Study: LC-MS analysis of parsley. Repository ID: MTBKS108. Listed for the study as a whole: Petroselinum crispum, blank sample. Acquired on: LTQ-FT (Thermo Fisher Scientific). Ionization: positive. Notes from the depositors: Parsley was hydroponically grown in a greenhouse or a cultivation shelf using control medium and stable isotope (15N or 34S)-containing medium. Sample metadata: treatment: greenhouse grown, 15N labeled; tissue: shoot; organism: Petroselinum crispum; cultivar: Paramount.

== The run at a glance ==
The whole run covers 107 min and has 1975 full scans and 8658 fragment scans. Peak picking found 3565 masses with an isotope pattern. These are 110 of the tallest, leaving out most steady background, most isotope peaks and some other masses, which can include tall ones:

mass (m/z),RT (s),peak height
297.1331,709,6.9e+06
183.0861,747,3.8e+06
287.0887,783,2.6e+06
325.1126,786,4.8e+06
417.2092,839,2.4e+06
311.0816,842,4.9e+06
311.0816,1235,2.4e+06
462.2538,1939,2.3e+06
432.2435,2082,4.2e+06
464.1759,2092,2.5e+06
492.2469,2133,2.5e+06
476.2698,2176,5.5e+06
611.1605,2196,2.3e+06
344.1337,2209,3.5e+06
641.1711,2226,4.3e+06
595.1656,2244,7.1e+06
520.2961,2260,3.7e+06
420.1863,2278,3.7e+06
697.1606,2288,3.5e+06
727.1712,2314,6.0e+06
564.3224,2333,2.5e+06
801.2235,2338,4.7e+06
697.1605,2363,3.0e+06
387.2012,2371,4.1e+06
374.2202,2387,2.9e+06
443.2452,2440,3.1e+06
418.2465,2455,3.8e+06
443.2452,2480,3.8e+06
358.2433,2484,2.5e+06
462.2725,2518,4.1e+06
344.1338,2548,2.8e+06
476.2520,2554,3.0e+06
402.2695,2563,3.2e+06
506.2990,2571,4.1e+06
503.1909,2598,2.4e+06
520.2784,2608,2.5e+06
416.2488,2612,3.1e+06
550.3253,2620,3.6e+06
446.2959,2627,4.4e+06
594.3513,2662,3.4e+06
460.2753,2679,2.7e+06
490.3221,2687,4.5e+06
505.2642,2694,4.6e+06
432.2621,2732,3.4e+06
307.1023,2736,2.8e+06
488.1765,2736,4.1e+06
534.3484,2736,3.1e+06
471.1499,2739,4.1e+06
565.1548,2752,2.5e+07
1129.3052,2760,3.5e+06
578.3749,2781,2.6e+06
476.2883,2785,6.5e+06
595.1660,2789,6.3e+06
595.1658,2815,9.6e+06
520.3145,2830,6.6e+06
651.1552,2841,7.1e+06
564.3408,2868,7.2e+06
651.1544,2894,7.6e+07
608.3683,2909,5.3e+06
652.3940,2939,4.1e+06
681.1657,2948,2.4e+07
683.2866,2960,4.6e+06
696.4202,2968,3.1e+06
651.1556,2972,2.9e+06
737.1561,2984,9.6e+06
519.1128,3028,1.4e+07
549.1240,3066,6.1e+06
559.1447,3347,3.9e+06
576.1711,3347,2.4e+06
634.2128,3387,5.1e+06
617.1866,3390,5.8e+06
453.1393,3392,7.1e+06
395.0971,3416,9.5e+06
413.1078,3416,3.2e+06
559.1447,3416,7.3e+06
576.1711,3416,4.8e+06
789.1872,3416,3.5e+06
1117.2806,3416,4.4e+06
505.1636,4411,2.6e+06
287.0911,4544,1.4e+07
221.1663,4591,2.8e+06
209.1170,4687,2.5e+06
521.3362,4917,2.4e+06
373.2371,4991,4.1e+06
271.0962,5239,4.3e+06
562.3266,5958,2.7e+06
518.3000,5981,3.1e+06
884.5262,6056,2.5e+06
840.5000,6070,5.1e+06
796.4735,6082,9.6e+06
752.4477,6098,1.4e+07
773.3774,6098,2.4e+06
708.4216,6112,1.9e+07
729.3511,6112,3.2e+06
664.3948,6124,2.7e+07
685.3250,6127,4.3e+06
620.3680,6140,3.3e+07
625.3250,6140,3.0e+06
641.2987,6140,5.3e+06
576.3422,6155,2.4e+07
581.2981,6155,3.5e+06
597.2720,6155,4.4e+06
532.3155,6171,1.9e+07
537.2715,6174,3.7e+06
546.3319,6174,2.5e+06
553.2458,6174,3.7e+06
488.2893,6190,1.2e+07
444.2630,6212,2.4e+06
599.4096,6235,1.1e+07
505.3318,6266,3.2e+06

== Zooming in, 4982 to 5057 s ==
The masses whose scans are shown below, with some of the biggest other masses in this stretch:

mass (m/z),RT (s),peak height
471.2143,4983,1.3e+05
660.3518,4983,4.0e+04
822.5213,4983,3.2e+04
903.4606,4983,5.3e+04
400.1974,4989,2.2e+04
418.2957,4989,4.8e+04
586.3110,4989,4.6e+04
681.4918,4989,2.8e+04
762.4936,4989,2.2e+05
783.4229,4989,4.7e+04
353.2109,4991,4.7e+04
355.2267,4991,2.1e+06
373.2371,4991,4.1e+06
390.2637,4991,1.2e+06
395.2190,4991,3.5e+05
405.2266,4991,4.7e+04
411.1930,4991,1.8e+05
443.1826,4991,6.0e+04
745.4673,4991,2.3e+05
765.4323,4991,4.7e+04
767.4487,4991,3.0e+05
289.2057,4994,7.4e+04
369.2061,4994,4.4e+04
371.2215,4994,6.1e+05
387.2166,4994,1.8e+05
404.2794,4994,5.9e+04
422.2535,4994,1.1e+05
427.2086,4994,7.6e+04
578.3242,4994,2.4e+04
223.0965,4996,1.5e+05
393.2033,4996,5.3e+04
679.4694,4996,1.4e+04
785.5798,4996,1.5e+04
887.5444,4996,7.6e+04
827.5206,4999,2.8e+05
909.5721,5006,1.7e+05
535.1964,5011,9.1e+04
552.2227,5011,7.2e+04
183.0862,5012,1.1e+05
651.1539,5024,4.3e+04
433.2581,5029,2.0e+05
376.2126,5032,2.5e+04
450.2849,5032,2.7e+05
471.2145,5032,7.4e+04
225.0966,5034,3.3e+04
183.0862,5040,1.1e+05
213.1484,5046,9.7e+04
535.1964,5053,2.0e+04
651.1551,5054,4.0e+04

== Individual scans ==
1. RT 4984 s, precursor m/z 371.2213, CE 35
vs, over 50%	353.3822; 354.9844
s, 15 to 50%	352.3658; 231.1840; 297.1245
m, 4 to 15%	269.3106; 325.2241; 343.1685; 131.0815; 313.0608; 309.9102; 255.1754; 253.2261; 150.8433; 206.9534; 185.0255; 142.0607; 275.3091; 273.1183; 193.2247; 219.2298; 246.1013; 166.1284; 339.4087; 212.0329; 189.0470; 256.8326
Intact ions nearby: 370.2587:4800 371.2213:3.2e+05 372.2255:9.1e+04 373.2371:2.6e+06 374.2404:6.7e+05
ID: No confident match or formula.

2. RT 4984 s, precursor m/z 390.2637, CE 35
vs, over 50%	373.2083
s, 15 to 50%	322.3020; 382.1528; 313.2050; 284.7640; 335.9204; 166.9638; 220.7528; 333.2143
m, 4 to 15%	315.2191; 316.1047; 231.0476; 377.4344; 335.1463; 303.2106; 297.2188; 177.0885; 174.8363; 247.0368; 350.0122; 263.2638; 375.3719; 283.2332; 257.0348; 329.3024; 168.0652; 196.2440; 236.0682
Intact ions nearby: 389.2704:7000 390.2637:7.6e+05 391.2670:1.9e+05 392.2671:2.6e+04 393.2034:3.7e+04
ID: Tentative composition C23H36NO4+. Much of the strong signal is not assigned to this ion.

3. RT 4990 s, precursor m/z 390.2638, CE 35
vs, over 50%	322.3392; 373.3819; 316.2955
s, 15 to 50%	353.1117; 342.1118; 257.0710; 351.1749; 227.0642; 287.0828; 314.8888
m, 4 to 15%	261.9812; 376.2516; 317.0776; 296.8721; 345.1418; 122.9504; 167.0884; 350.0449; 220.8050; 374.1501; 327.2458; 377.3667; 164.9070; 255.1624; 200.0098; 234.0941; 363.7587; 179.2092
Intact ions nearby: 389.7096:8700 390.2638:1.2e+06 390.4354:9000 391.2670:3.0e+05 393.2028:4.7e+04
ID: Tentative composition C23H36NO4+. Much of the strong signal is not assigned to this ion.

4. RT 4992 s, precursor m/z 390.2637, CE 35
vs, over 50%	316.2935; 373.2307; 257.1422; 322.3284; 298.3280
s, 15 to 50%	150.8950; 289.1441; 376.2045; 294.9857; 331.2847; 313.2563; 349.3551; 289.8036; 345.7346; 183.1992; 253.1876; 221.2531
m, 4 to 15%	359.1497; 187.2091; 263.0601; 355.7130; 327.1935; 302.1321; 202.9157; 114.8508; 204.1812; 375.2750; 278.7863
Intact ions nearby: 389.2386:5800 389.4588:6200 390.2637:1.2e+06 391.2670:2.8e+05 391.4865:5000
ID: Tentative composition C23H36NO4+. Much of the strong signal is not assigned to this ion.

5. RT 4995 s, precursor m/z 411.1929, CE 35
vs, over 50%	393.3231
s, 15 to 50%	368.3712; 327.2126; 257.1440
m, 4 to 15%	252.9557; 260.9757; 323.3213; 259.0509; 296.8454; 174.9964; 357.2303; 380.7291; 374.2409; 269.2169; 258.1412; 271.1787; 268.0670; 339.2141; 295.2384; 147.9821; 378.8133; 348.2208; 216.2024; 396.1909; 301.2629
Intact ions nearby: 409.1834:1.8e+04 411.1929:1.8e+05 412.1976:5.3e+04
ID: Appears at about the same time as scan 2, and the two masses fit one molecule, C23H32O4, as [M+NH4]+ there and [M+K]+ here. That would make the ion C23H32KO4+.

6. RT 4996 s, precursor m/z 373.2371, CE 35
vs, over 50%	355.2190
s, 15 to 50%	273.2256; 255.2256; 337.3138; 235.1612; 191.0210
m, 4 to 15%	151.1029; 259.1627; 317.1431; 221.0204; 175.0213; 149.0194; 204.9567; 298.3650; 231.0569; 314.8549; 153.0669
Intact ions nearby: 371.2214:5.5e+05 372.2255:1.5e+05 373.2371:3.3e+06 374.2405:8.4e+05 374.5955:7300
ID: Tentative composition C23H33O4+. Another ion of the same compound would help confirm this. Much of the strong signal is not assigned to this ion.

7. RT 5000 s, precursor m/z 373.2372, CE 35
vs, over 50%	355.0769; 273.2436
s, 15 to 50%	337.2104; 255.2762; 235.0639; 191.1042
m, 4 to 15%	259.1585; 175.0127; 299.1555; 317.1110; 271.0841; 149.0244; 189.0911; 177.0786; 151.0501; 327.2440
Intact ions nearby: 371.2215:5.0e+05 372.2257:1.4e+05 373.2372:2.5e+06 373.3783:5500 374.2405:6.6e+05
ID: Tentative composition C23H33O4+. Another ion of the same compound would help confirm this. Much of the strong signal is not assigned to this ion.

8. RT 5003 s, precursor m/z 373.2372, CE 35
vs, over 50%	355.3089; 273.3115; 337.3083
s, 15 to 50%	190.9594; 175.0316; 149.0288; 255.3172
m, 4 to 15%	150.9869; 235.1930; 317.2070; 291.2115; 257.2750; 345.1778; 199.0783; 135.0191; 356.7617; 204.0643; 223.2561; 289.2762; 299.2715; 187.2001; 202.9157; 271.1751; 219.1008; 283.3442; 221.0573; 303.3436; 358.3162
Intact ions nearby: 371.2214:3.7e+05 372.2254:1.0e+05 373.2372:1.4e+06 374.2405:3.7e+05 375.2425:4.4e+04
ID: Tentative composition C23H33O4+. Another ion of the same compound would help confirm this. Much of the strong signal is not assigned to this ion.

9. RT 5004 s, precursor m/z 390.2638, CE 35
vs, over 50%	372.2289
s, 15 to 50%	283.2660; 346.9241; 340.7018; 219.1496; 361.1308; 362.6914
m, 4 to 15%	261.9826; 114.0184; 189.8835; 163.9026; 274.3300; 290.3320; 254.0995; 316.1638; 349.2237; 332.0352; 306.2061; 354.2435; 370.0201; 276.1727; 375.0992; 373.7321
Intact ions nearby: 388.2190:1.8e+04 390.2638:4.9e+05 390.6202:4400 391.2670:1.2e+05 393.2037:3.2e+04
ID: Tentative composition C23H36NO4+. Much of the strong signal is not assigned to this ion.

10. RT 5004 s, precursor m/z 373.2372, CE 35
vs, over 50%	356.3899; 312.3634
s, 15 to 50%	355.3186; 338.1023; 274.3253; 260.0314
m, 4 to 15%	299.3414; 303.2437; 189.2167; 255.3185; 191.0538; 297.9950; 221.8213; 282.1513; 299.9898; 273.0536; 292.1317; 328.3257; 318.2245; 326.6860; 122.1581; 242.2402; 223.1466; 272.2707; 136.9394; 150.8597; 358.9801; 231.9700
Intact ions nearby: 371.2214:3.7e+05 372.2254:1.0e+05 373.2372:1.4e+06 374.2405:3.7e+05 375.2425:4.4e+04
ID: Tentative composition C23H33O4+. Another ion of the same compound would help confirm this. Much of the strong signal is not assigned to this ion.

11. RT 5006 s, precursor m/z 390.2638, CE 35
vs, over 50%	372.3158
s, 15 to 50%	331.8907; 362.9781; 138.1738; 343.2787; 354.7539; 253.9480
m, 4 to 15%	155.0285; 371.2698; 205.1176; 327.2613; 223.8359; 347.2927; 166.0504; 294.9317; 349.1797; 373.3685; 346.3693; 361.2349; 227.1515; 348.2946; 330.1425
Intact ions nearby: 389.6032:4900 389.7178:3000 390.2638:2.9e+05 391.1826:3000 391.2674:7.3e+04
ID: Tentative composition C23H36NO4+. This scan alone may not settle the call. Much of the strong signal is not assigned to this ion.

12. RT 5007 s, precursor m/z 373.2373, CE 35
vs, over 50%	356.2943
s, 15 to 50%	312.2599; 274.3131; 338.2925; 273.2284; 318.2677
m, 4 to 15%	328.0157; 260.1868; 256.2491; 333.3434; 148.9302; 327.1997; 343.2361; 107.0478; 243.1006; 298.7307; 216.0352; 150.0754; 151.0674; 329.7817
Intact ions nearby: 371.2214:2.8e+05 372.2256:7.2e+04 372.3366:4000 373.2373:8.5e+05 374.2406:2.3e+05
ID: Tentative composition C23H33O4+. Another ion of the same compound would help confirm this. Much of the strong signal is not assigned to this ion.

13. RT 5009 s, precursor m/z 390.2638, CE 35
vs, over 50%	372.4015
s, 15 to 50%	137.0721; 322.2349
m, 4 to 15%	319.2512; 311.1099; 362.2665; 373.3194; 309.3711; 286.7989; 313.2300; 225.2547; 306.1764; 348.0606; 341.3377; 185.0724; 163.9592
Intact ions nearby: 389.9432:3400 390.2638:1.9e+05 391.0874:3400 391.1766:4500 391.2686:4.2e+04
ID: Tentative composition C23H36NO4+. This scan alone may not settle the call. Much of the strong signal is not assigned to this ion.

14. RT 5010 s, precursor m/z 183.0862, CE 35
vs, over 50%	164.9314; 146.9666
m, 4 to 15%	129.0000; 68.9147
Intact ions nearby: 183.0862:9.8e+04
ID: Tentative composition C6H15O6+. Much of the strong signal is not assigned to this ion.

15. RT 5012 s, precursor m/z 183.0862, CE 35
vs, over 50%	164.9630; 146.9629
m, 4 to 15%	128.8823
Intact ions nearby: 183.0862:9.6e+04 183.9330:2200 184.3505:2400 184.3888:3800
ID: Tentative composition C6H15O6+. Much of the strong signal is not assigned to this ion.

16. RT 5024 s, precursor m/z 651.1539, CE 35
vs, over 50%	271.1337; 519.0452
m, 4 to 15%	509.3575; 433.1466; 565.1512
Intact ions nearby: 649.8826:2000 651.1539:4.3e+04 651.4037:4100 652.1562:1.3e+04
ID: Formula candidates: C23H32N4O16P+, score 0.15.

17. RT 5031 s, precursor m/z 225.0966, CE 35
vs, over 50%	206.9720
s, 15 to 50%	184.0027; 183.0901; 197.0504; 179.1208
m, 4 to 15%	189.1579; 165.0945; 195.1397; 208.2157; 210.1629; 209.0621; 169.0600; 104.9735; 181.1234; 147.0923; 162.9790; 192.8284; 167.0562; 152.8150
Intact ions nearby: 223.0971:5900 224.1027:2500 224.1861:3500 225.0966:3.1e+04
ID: Unknown.

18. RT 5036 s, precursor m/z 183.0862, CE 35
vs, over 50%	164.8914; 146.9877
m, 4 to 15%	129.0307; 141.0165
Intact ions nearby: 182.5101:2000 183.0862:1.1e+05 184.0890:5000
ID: Tentative composition C6H15O6+. Much of the strong signal is not assigned to this ion.

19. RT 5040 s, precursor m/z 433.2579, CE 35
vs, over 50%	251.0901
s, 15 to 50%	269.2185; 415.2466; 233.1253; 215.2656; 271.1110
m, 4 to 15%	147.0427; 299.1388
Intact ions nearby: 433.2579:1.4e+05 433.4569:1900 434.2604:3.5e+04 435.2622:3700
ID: Tentative composition C25H37O6+.

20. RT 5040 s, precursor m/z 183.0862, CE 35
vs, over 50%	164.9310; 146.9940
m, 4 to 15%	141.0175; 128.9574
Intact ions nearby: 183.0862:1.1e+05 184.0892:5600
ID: Tentative composition C6H15O6+. Much of the strong signal is not assigned to this ion.

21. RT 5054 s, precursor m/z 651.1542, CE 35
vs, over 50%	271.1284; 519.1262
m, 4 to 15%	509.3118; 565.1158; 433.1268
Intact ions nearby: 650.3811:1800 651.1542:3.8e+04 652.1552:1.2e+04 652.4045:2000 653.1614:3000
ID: Formula candidates: C23H32N4O16P+, score 0.10.

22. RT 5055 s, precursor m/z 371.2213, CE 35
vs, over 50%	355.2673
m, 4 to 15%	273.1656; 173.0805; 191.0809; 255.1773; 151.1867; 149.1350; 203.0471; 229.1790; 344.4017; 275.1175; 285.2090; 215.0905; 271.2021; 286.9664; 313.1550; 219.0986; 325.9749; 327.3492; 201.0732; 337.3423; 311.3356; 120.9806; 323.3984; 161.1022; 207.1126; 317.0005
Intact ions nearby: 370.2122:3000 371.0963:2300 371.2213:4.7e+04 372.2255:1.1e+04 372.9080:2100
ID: Tentative composition C23H31O4+. Much of the strong signal is not assigned to this ion.

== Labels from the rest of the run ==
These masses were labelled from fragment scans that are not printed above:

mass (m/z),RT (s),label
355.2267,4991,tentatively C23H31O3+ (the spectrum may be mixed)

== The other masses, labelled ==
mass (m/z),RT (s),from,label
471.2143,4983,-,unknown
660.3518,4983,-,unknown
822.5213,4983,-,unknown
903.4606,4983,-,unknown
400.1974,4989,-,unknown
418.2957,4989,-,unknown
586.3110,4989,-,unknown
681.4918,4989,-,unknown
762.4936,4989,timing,probably [2M+NH4]+ of the molecule that gives 373.2371 (tentatively C23H32O4)
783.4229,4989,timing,probably [2M+K]+ of the molecule that gives 373.2371 (tentatively C23H32O4)
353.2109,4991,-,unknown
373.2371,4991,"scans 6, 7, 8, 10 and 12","tentatively C23H33O4+ (the spectrum may be mixed), which with 395.2190, 411.1930, 745.4673, 767.4487, 762.4936 and 783.4229 fits [M+H]+ of C23H32O4"
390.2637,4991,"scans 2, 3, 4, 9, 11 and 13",tentatively C23H36NO4+ (the spectrum may be mixed)
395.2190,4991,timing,probably [M+Na]+ of the molecule that gives 373.2371 (tentatively C23H32O4)
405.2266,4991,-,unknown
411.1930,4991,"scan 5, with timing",probably [M+K]+ of the molecule that gives 373.2371 (tentatively C23H32O4)
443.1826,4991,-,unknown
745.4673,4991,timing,probably [2M+H]+ of the molecule that gives 373.2371 (tentatively C23H32O4)
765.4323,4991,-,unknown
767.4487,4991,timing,probably [2M+Na]+ of the molecule that gives 373.2371 (tentatively C23H32O4)
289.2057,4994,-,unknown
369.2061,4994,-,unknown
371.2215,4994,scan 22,tentatively C23H31O4+ (the spectrum may be mixed)
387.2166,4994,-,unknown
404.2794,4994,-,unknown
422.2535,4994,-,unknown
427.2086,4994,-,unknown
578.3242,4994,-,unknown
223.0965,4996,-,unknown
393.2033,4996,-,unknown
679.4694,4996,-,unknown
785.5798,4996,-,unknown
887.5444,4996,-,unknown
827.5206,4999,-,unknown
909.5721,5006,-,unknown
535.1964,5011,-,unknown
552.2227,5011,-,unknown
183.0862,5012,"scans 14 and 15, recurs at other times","tentatively C6H15O6+ (the spectrum may be mixed) (perhaps background, or a peak's tail)"
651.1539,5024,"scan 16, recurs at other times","unknown (perhaps background, or a peak's tail)"
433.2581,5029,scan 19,"tentatively C25H37O6+, which with 450.2849 and 471.2145 fits [M+H]+ of C25H36O6"
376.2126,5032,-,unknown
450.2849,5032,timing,probably [M+NH4]+ of the molecule that gives 433.2581 (tentatively C25H36O6)
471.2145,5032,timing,probably [M+K]+ of the molecule that gives 433.2581 (tentatively C25H36O6)
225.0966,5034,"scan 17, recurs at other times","unknown (perhaps background, or a peak's tail)"
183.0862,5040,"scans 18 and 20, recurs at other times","tentatively C6H15O6+ (the spectrum may be mixed) (perhaps background, or a peak's tail)"
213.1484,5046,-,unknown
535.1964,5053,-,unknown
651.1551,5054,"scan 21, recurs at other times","unknown (perhaps background, or a peak's tail)"

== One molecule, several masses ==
- At 4991 s, 7 masses probably come from one molecule, C23H32O4: 373.2371 [M+H]+, 395.2190 [M+Na]+, 411.1930 [M+K]+, 745.4673 [2M+H]+, 767.4487 [2M+Na]+, 762.4936 [2M+NH4]+ and 783.4229 [2M+K]+.
- At 5029 s, 3 masses probably come from one molecule, C25H36O6: 433.2581 [M+H]+, 450.2849 [M+NH4]+ and 471.2145 [M+K]+.